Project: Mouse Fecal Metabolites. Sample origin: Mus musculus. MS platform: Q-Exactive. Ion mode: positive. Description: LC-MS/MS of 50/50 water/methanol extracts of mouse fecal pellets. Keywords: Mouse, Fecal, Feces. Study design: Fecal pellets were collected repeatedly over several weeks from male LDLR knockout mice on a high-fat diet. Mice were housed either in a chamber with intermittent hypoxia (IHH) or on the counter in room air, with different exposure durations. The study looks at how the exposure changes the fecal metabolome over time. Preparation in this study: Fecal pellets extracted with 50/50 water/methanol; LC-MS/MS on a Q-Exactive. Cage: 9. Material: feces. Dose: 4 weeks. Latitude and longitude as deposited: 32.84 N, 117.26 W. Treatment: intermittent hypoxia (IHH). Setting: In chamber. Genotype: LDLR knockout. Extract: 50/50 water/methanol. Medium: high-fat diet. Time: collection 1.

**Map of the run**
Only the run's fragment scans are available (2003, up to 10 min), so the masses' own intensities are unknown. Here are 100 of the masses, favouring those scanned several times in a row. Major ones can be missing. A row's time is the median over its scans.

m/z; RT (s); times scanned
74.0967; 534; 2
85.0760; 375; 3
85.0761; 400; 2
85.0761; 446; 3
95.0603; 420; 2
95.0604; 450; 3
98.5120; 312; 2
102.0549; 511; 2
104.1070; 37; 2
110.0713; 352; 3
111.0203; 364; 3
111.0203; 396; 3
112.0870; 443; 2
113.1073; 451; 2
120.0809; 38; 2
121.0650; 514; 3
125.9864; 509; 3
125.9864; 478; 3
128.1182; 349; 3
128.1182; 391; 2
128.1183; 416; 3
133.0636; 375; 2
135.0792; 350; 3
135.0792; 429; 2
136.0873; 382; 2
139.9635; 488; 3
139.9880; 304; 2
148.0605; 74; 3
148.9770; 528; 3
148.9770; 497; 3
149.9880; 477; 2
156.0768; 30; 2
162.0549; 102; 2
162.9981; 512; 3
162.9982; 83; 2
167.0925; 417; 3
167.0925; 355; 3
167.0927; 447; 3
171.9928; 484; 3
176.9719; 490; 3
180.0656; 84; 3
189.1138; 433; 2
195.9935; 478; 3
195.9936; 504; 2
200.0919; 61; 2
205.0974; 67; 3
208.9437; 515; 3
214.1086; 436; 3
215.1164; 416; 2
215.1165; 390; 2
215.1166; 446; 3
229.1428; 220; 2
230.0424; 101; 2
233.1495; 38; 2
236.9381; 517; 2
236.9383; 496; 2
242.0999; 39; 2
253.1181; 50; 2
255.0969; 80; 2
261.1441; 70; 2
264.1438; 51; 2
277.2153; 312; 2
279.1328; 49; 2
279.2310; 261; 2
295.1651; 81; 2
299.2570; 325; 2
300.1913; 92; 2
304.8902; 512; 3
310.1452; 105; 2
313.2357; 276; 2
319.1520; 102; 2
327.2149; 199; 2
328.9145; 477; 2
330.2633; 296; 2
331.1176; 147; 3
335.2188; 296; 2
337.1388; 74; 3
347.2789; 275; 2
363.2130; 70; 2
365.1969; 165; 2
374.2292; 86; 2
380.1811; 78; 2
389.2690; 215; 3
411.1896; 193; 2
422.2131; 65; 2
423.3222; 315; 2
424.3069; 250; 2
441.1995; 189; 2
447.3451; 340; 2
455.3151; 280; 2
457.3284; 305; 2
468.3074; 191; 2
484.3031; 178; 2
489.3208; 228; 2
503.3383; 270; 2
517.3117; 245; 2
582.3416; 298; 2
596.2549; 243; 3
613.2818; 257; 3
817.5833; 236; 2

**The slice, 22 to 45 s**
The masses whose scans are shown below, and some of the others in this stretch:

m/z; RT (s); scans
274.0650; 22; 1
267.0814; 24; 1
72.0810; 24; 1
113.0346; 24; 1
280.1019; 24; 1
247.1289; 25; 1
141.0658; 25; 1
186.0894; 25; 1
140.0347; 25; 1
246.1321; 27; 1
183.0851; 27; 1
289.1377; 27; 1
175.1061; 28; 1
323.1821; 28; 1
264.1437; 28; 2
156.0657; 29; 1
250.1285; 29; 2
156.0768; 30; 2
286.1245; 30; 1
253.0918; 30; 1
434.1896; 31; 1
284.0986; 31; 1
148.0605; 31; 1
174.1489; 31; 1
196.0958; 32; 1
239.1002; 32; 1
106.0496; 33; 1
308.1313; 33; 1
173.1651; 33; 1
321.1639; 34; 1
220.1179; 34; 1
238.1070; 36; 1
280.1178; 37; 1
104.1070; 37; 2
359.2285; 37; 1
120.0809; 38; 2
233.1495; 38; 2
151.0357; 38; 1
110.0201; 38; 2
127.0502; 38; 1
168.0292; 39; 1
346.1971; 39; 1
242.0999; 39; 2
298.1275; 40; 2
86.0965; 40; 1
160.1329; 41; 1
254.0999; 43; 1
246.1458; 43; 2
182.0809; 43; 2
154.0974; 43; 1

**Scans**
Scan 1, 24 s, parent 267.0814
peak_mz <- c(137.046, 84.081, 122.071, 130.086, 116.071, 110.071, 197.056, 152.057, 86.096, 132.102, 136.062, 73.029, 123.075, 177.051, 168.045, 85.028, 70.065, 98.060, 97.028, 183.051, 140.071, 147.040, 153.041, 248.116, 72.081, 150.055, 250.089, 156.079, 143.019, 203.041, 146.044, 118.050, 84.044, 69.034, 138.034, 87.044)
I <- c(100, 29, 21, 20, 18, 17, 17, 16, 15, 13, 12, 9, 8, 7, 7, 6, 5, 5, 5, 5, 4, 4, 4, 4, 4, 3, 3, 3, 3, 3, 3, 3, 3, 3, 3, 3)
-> Best ion formula, uncertain: C8H15N2O8+. This ion alone may not settle the call.
Peak assignments: 70.065 = C4H8N+; 73.029 = C3H5O2+; 84.081 = C5H10N+; 85.028 = C4H5O2+; 86.096 = C5H12N+; 97.028 = C5H5O2+; 98.060 = C5H8NO+; 116.071 = C5H10NO2+; 130.086 = C6H12NO2+; 132.102 = C6H14NO2+; 140.071 = C7H10NO2+; 177.051 = C5H9N2O5+ (C3H6O3 lost); 183.051 = C5H11O7+ (C3H4N2O lost)

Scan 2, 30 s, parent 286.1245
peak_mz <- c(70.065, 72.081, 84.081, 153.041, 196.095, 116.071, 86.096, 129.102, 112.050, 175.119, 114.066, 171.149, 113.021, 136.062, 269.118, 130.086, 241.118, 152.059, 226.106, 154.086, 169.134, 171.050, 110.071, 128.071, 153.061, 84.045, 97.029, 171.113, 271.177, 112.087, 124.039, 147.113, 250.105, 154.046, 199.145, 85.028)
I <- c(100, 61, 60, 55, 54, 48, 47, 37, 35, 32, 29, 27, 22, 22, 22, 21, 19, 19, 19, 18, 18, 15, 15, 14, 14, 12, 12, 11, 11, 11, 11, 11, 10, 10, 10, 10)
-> Precursor loses 2 H2O to 250.105. Low-mass fragments fit 116.071 C5H10NO2+, 86.096 C5H12N+, 85.028 C4H5O2+, 84.081 C5H10N+, 84.045 C4H6NO+, 72.081 C4H10N+, 70.065 C4H8N+. Commonly read as 86.096 (leucine or isoleucine immonium), 84.081 (lysine or pipecolate immonium), 70.065 (proline immonium), though other structures fit.

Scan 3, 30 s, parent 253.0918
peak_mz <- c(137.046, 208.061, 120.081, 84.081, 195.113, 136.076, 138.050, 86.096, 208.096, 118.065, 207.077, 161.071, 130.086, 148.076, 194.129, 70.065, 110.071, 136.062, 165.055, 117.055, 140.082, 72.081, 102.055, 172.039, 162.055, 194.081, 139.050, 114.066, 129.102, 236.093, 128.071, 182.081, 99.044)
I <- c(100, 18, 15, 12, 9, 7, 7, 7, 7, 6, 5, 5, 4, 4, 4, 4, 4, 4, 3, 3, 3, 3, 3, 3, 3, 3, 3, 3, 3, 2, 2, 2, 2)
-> [M+H]+ of C10H12N4O4; a weak lead is Deoxyinosine, O=c1[nH]cnc2c1ncn2C1CC(O)C(CO)O1 or something close to it. Class: Purine nucleosides.
Structure candidates for C10H12N4O4 [M+H]+, most likely first: Deoxyinosine, O=c1[nH]cnc2c1ncn2C1CC(O)C(CO)O1: 37%; 1-[4-hydroxy-5-(hydroxymethyl)oxolan-2-yl]-7H-purin-6-one, O=c1c2[nH]cnc2ncn1C1CC(O)C(CO)O1: 3%; none of these: 60%
Peak assignments: 70.065 = C4H8N+; 84.081 = C5H10N+; 118.065 = C8H8N+; 120.081 = C8H10N+; 136.076 = C8H10NO+; 137.046 = C5H5N4O+; 148.076 = C9H10NO+; 161.071 = C9H9N2O+ (CH4N2O3 lost)

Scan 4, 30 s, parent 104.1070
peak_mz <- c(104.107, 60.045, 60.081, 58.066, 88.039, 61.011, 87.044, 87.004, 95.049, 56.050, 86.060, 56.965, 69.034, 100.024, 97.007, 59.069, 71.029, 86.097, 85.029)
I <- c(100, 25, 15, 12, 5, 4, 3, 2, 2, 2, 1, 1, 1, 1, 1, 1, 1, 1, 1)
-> [M]+ of C5H14NO, probably Choline, C[N+](C)(C)CCO. Class: Organonitrogen compounds.
Structure candidates for C5H14NO [M]+, most likely first: Choline, C[N+](C)(C)CCO: 84%; none of these: 16%
Peak assignments: 56.050 = C3H6N+; 58.066 = C3H8N+ dimethyliminium; 60.045 = C2H6NO+ (C3H8 lost); 60.081 = C3H10N+ protonated trimethylamine; 104.107 = C5H14NO+ precursor

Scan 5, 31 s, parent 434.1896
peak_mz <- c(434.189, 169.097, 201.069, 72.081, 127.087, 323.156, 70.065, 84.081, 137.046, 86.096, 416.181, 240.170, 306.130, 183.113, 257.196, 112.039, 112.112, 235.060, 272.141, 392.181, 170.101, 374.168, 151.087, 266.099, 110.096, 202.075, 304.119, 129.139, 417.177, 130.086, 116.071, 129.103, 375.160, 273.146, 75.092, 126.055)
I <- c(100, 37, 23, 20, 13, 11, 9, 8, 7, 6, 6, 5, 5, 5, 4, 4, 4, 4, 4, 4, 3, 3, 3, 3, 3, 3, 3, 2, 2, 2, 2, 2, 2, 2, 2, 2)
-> Likely formula C17H31N5O4S2 ([M+H]+, ion C17H32N5O4S2+). This scan alone may not settle the call.
Peak assignments: 70.065 = C4H8N+; 72.081 = C4H10N+; 75.092 = C3H11N2+; 84.081 = C5H10N+; 86.096 = C5H12N+; 110.096 = C7H12N+; 112.039 = C5H6NO2+; 112.112 = C7H14N+; 116.071 = C5H10NO2+; 126.055 = C6H8NO2+; 127.087 = C6H11N2O+; 129.103 = C6H13N2O+; 129.139 = C7H17N2+; 130.086 = C6H12NO2+; 151.087 = C8H11N2O+; 169.097 = C8H13N2O2+; 183.113 = C9H15N2O2+; 240.170 = C12H22N3O2+; 257.196 = C12H25N4O2+; 266.099 = C9H20N3O2S2+; 273.146 = C13H25N2S2+; 374.168 = C15H28N5O2S2+ (C2H4O2 lost); 392.181 = C15H30N5O3S2+ (C2H2O lost); 416.181 = C17H30N5O3S2+ (H2O lost); 434.189 = C17H32N5O4S2+ precursor

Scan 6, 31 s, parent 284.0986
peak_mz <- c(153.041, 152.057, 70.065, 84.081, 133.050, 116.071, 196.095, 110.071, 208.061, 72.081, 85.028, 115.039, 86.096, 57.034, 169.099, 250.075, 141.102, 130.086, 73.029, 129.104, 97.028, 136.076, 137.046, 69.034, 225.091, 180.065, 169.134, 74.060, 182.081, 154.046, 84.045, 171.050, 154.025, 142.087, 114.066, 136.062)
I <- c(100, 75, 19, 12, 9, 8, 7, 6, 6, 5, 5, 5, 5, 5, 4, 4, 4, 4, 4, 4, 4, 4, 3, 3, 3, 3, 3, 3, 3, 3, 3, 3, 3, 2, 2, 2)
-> Tentatively Guanosine, Nc1nc2c(ncn2C2OC(CO)C(O)C2O)c(=O)[nH]1 (C10H13N5O5, [M+H]+). Class: Purine nucleosides.
Structure candidates for C10H13N5O5 [M+H]+, most likely first: Guanosine, Nc1nc2c(ncn2C2OC(CO)C(O)C2O)c(=O)[nH]1: 63%; none of these: 37%
Peak assignments: 57.034 = C3H5O+; 70.065 = C4H8N+; 72.081 = C4H10N+; 84.081 = C5H10N+; 85.028 = C4H5O2+; 110.071 = C5H8N3+; 115.039 = C5H7O3+; 116.071 = C5H10NO2+; 141.102 = C7H13N2O+; 152.057 = C5H6N5O+; 153.041 = C5H5N4O2+

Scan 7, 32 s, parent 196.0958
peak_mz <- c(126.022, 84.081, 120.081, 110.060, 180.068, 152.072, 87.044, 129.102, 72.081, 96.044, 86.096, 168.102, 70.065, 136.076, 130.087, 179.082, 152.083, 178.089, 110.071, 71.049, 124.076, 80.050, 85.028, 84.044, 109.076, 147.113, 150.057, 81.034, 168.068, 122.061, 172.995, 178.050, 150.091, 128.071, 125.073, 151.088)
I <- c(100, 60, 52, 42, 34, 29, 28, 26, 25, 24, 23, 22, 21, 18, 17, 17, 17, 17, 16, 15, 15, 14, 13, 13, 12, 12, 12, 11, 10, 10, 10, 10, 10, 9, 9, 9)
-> Precursor loses CO to 168.102. Low-mass fragments fit 120.081 C8H10N+, 87.044 C4H7O2+, 86.096 C5H12N+, 85.028 C4H5O2+, 84.081 C5H10N+, 84.044 C4H6NO+, 80.050 C5H6N+, 72.081 C4H10N+, 70.065 C4H8N+. Commonly read as 120.081 (phenylalanine immonium), 86.096 (leucine or isoleucine immonium), 84.081 (lysine or pipecolate immonium), though other structures fit.

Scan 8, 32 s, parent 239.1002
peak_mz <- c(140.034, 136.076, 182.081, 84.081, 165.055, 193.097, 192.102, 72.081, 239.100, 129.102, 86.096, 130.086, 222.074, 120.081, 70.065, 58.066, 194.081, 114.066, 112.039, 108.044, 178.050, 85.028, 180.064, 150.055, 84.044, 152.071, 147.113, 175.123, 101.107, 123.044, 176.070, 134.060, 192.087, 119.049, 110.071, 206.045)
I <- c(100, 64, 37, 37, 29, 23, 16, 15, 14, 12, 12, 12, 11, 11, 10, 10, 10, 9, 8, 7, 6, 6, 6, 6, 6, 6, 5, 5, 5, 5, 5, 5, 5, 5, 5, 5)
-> [M+H]+ of C11H14N2O4; a weak lead is Gly-Tyr, NCC(=O)NC(Cc1ccc(O)cc1)C(=O)O or something close to it. Class: Carboxylic acids and derivatives.
Peak assignments: 58.066 = C3H8N+; 70.065 = C4H8N+; 72.081 = C4H10N+; 84.044 = C4H6NO+; 84.081 = C5H10N+; 85.028 = C4H5O2+; 86.096 = C5H12N+; 108.044 = C6H6NO+; 112.039 = C5H6NO2+; 119.049 = C8H7O+; 120.081 = C8H10N+; 123.044 = C7H7O2+; 130.086 = C6H12NO2+; 134.060 = C8H8NO+; 136.076 = C8H10NO+; 140.034 = C6H6NO3+ (C5H9NO lost); 150.055 = C8H8NO2+ (C3H7NO2 lost); 152.071 = C8H10NO2+ (C3H5NO2 lost); 165.055 = C9H9O3+ (C2H6N2O lost); 176.070 = C10H10NO2+ (CH5NO2 lost); 178.050 = C9H8NO3+ (C2H7NO lost); 180.064 = C9H10NO3+ (C2H5NO lost); 182.081 = C9H12NO3+ (C2H3NO lost); 193.097 = C10H13N2O2+ (CH2O2 lost); 194.081 = C10H12NO3+ (CH3NO lost); 222.074 = C11H12NO4+ (NH3 lost)

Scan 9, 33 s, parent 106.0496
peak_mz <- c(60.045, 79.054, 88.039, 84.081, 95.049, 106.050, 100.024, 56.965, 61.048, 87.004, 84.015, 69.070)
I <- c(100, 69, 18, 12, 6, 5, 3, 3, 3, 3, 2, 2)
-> [M+H]+ of C3H7NO3, probably SERINE, NC(CO)C(=O)O. Class: Carboxylic acids and derivatives. This scan alone may not settle the call.
Structure candidates for C3H7NO3 [M+H]+, most likely first: SERINE, NC(CO)C(=O)O: 79%; none of these: 21%
Peak assignments: 60.045 = C2H6NO+ (CH2O2 lost); 88.039 = C3H6NO2+ (H2O lost); 106.050 = C3H8NO3+ precursor

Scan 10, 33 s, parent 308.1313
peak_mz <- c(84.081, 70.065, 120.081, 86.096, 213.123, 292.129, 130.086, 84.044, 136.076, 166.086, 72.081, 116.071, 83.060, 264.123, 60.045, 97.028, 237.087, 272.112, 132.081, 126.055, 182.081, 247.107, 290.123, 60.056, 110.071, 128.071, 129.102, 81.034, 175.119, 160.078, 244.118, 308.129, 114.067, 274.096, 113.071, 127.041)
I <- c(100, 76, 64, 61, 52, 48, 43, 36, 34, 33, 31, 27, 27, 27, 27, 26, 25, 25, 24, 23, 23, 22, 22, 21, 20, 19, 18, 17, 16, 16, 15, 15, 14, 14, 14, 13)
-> Formula candidates: C12H22NO8+ 0.52; C16H22NO3S+ 0.47. Top candidate: [M+H]+ of C12H21NO8. Assuming C12H22NO8+: fragment formulas: 290.123 C12H20NO7+, 272.112 C12H18NO6+, 244.118 C11H18NO5+, 182.081 C9H12NO3+, 166.086 C9H12NO2+, 136.076 C8H10NO+, 132.081 C9H10N+, 130.086 C6H12NO2+, 128.071 C6H10NO2+, 126.055 C6H8NO2+, 120.081 C8H10N+, 116.071 C5H10NO2+, 97.028 C5H5O2+, 86.096 C5H12N+, 84.081 C5H10N+, 84.044 C4H6NO+, 81.034 C5H5O+, 72.081 C4H10N+, 70.065 C4H8N+, 60.045 C2H6NO+.

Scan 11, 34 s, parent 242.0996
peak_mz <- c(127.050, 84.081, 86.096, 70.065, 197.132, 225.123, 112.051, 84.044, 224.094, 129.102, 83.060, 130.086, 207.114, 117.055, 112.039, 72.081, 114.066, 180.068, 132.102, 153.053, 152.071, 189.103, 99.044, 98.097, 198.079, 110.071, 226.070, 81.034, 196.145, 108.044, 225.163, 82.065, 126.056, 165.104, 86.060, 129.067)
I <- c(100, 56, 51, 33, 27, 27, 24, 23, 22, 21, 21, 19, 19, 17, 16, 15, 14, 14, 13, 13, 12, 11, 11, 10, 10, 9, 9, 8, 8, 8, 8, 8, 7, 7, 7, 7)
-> Low-mass fragments fit 117.055 C5H9O3+, 98.097 C6H12N+, 86.096 C5H12N+, 86.060 C4H8NO+, 84.081 C5H10N+, 84.044 C4H6NO+, 83.060 C4H7N2+, 82.065 C5H8N+, 72.081 C4H10N+, 70.065 C4H8N+. Commonly read as 86.096 (leucine or isoleucine immonium), 84.081 (lysine or pipecolate immonium), 84.044 (glutamate or glutamine fragment), though other structures fit.

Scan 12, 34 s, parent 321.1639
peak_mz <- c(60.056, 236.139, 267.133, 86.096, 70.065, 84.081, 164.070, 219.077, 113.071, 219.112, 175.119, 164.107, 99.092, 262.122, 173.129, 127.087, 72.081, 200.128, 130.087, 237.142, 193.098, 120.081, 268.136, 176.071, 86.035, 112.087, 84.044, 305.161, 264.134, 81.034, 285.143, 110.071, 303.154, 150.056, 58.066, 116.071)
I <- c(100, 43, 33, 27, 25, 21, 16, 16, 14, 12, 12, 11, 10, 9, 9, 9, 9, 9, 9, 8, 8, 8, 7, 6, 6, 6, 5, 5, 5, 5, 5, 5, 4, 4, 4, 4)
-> Precursor loses 3 H2O to 267.133. Low-mass fragments fit 120.081 C8H10N+, 113.071 C5H9N2O+, 99.092 C5H11N2+, 86.096 C5H12N+, 84.081 C5H10N+, 84.044 C4H6NO+, 72.081 C4H10N+, 70.065 C4H8N+. Commonly read as 86.096 (leucine or isoleucine immonium), 84.081 (lysine or pipecolate immonium), 70.065 (proline immonium), though other structures fit.

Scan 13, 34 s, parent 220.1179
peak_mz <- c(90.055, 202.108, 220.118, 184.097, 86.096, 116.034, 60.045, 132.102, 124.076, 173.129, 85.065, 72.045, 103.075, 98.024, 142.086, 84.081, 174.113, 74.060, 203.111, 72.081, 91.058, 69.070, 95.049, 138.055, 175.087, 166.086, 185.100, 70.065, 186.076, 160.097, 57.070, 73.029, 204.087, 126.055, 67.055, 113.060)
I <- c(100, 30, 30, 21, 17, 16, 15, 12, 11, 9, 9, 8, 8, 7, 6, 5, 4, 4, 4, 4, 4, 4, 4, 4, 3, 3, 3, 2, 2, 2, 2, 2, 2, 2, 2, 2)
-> Tentative: pantothenic acid (C9H17NO5, [M+H]+), CC(C)(CO)C(O)C(=O)NCCC(=O)O, or a close isomer. Compound class: Organic oxygen compounds > Organooxygen compounds.
Peak assignments: 57.070 = C4H9+; 67.055 = C5H7+; 69.070 = C5H9+; 72.045 = C3H6NO+; 73.029 = C3H5O2+; 85.065 = C5H9O+; 86.096 = C5H12N+; 90.055 = C3H8NO2+; 95.049 = C6H7O+; 98.024 = C4H4NO2+; 103.075 = C5H11O2+; 113.060 = C6H9O2+; 116.034 = C4H6NO3+; 124.076 = C7H10NO+; 142.086 = C7H12NO2+ (C2H6O3 lost); 160.097 = C7H14NO3+ (C2H4O2 lost); 166.086 = C9H12NO2+ (3 H2O lost); 174.113 = C8H16NO3+ (CH2O2 lost); 184.097 = C9H14NO3+ (2 H2O lost); 202.108 = C9H16NO4+ (H2O lost); 220.118 = C9H18NO5+ precursor

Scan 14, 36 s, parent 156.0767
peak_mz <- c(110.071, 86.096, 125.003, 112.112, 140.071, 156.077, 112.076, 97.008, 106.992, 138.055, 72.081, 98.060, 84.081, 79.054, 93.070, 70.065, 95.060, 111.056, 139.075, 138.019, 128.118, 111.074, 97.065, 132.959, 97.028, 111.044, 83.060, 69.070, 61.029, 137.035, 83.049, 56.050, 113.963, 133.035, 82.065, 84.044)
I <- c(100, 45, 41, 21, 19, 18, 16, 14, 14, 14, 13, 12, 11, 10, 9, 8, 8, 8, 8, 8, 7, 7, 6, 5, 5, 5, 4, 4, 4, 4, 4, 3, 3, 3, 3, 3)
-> [M+H]+ of C6H9N3O2, probably histidine, NC(Cc1c[nH]cn1)C(=O)O.

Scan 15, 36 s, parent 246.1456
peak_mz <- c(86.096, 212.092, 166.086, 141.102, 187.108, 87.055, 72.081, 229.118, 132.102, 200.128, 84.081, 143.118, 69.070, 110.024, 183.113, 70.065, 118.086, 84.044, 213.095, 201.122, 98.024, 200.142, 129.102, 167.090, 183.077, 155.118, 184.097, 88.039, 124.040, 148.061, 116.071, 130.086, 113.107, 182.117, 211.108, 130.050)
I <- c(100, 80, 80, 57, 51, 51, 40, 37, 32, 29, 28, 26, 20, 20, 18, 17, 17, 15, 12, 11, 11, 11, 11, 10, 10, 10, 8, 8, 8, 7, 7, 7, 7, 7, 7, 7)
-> [M+H]+ of C10H19N3O4; a weak lead is Asn-Leu, CC(C)CC(NC(=O)C(N)CC(N)=O)C(=O)O or something close to it. Class: Carboxylic acids and derivatives.
Structure candidates for C10H19N3O4 [M+H]+, most likely first: Asn-Leu, CC(C)CC(NC(=O)C(N)CC(N)=O)C(=O)O: 40%; Asparaginyl-Isoleucine, CCC(C)C(NC(=O)C(N)CC(N)=O)C(=O)O: 5%; none of these: 55%
Peak assignments: 69.070 = C5H9+; 70.065 = C4H8N+; 72.081 = C4H10N+; 84.044 = C4H6NO+; 84.081 = C5H10N+; 86.096 = C5H12N+; 87.055 = C3H7N2O+; 88.039 = C3H6NO2+; 98.024 = C4H4NO2+; 110.024 = C5H4NO2+; 113.107 = C6H13N2+; 116.071 = C5H10NO2+; 118.086 = C5H12NO2+; 124.040 = C6H6NO2+; 129.102 = C6H13N2O+; 130.050 = C5H8NO3+; 130.086 = C6H12NO2+; 132.102 = C6H14NO2+; 141.102 = C7H13N2O+; 143.118 = C7H15N2O+; 148.061 = C5H10NO4+ (C5H10N2 lost); 155.118 = C8H15N2O+ (C2H5NO3 lost); 166.086 = C9H12NO2+; 183.077 = C8H11N2O3+; 183.113 = C9H15N2O2+ (CH5NO2 lost); 184.097 = C9H14NO3+ (CH6N2O lost); 187.108 = C8H15N2O3+ (C2H5NO lost); 211.108 = C10H15N2O3+ (H2O + NH3 lost); 229.118 = C10H17N2O4+ (NH3 lost)

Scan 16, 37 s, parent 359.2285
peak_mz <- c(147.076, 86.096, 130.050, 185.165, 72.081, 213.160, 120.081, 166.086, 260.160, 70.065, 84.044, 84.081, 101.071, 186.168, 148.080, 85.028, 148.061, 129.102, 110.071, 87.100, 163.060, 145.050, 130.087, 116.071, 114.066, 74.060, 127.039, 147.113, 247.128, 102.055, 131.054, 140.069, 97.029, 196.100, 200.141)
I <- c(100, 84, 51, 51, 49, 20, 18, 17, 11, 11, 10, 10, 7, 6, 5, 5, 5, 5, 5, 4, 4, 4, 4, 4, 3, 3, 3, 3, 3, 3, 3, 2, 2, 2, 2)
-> Likely formula C16H30N4O5 ([M+H]+, ion C16H31N4O5+). Class: Polypeptides.
Structure candidates for C16H30N4O5 [M+H]+, most likely first: Val-Leu-Gln, CC(C)CC(NC(=O)C(N)C(C)C)C(=O)NC(CCC(N)=O)C(=O)O: 21%; Val-Ile-Gln, CCC(C)C(NC(=O)C(N)C(C)C)C(=O)NC(CCC(N)=O)C(=O)O: 12%; none of these: 67%
Peak assignments: 70.065 = C4H8N+; 72.081 = C4H10N+; 84.044 = C4H6NO+; 84.081 = C5H10N+; 85.028 = C4H5O2+; 86.096 = C5H12N+; 101.071 = C4H9N2O+; 110.071 = C5H8N3+; 120.081 = C8H10N+; 129.102 = C6H13N2O+; 130.050 = C5H8NO3+; 147.076 = C5H11N2O3+; 148.061 = C5H10NO4+; 166.086 = C9H12NO2+; 185.165 = C10H21N2O+; 213.160 = C11H21N2O2+; 260.160 = C11H22N3O4+ (C5H9NO lost)

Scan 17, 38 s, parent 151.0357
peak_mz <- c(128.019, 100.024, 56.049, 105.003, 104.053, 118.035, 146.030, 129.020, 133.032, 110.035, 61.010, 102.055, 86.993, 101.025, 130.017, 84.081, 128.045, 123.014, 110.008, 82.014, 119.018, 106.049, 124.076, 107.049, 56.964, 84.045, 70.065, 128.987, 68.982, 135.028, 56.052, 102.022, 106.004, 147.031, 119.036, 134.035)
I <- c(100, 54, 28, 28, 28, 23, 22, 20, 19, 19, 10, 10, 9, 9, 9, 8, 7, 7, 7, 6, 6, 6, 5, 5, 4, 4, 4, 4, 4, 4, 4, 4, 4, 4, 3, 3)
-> Probably not a sample metabolite as such: magnesium adduct ion, MgC5H7N2O2+. This scan alone may not settle the call.

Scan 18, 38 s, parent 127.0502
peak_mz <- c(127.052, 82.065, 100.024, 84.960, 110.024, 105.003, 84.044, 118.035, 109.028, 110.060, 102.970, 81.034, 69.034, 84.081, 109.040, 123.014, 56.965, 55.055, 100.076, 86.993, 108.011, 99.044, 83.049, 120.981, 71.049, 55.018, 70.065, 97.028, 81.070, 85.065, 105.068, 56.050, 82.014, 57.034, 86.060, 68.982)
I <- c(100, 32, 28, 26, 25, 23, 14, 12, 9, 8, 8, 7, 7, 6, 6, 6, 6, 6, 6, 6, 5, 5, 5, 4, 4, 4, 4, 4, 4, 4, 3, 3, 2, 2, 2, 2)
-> Precursor loses NH3 to 110.024, H2O to 109.040, HNCO to 84.044. Low-mass fragments fit 110.024 C5H4NO2+, 84.044 C4H6NO+, 57.034 C3H5O+, 56.050 C3H6N+, 55.055 C4H7+, 55.018 C3H3O+. Commonly read as 84.044 (glutamate or glutamine fragment), though other structures fit.

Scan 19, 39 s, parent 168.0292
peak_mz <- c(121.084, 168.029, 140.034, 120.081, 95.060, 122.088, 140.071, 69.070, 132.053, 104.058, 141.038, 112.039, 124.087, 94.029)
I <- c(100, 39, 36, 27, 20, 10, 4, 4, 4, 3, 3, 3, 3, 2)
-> Composition C7H6NO4+; not identified further. Much of the strong signal is not assigned to this ion.

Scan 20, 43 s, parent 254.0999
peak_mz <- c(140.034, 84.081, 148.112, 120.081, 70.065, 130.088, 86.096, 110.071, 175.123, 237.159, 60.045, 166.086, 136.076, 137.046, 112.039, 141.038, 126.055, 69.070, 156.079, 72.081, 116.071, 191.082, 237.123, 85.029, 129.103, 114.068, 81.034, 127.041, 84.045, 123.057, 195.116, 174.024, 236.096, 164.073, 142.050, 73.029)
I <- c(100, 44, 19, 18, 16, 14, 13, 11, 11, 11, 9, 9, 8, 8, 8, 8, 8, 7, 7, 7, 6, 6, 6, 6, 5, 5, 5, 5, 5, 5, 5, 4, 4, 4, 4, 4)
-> Likely formula C12H15NO5 ([M+H]+, ion C12H16NO5+).
Peak assignments: 60.045 = C2H6NO+; 69.070 = C5H9+; 70.065 = C4H8N+; 72.081 = C4H10N+; 73.029 = C3H5O2+; 81.034 = C5H5O+; 84.045 = C4H6NO+; 84.081 = C5H10N+; 85.029 = C4H5O2+; 86.096 = C5H12N+; 112.039 = C5H6NO2+; 116.071 = C5H10NO2+; 120.081 = C8H10N+; 126.055 = C6H8NO2+; 136.076 = C8H10NO+; 137.046 = C4H9O5+; 140.034 = C6H6NO3+; 142.050 = C6H8NO3+; 148.112 = C10H14N+; 166.086 = C9H12NO2+ (C3H4O3 lost)

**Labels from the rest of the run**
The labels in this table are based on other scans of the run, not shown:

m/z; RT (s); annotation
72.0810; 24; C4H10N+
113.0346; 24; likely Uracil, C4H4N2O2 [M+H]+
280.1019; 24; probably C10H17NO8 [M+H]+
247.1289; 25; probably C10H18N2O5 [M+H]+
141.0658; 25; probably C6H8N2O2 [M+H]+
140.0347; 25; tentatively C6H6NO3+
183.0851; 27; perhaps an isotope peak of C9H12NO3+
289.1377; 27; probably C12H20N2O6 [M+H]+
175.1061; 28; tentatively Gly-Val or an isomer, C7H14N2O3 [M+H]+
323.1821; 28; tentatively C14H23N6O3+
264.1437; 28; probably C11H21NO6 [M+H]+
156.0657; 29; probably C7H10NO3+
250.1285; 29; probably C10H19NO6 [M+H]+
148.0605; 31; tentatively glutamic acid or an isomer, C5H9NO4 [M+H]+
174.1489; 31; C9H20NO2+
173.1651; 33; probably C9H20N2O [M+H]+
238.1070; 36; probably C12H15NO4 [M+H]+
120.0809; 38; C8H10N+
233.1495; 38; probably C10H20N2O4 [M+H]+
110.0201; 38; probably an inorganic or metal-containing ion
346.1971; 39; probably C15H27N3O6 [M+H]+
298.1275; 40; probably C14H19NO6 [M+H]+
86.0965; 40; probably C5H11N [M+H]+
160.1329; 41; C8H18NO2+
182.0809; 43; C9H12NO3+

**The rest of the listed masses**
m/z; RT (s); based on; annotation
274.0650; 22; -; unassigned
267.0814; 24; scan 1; tentatively C8H15N2O8+
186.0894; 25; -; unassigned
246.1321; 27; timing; probably [M+H-H2O]+ of the molecule that gives 264.1437 (C11H21NO6)
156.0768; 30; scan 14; likely histidine, C6H9N3O2 [M+H]+
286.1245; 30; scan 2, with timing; probably [M+Na]+ of the molecule that gives 264.1437 (C11H21NO6)
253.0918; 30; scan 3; tentatively Deoxyinosine or an isomer, C10H12N4O4 [M+H]+
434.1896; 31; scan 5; probably C17H31N5O4S2 [M+H]+
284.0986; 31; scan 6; tentatively Guanosine, C10H13N5O5 [M+H]+
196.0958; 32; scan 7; unassigned
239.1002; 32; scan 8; tentatively Gly-Tyr or an isomer, C11H14N2O4 [M+H]+
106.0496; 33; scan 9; likely SERINE, C3H7NO3 [M+H]+
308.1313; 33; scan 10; unassigned
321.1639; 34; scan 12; unassigned
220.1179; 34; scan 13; tentatively pantothenic acid or an isomer, C9H17NO5 [M+H]+
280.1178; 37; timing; probably [M+H-H2O]+ of the molecule that gives 298.1275 (C14H19NO6)
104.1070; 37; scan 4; likely Choline, C5H14NO [M]+
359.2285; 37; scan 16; probably C16H30N4O5 [M+H]+
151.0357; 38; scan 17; probably a magnesium adduct ion
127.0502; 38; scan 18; unassigned
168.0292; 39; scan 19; probably C7H6NO4+ (the spectrum may be mixed)
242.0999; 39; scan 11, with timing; probably [M+Na]+ of the molecule that gives 220.1179 (tentatively pantothenic acid or an isomer)
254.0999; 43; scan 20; probably C12H15NO5 [M+H]+
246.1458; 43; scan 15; tentatively Asn-Leu or an isomer, C10H19N3O4 [M+H]+
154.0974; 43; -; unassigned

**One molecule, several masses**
- At 28 s, 3 masses probably come from one molecule, C11H21NO6: 264.1437 [M+H]+, 286.1245 [M+Na]+ and 246.1321 [M+H-H2O]+.
- At 34 s, 2 masses probably come from one molecule, tentatively pantothenic acid or an isomer (C9H17NO5): 220.1179 [M+H]+ and 242.0999 [M+Na]+.
- At 40 s, 2 masses probably come from one molecule, C14H19NO6: 298.1275 [M+H]+ and 280.1178 [M+H-H2O]+.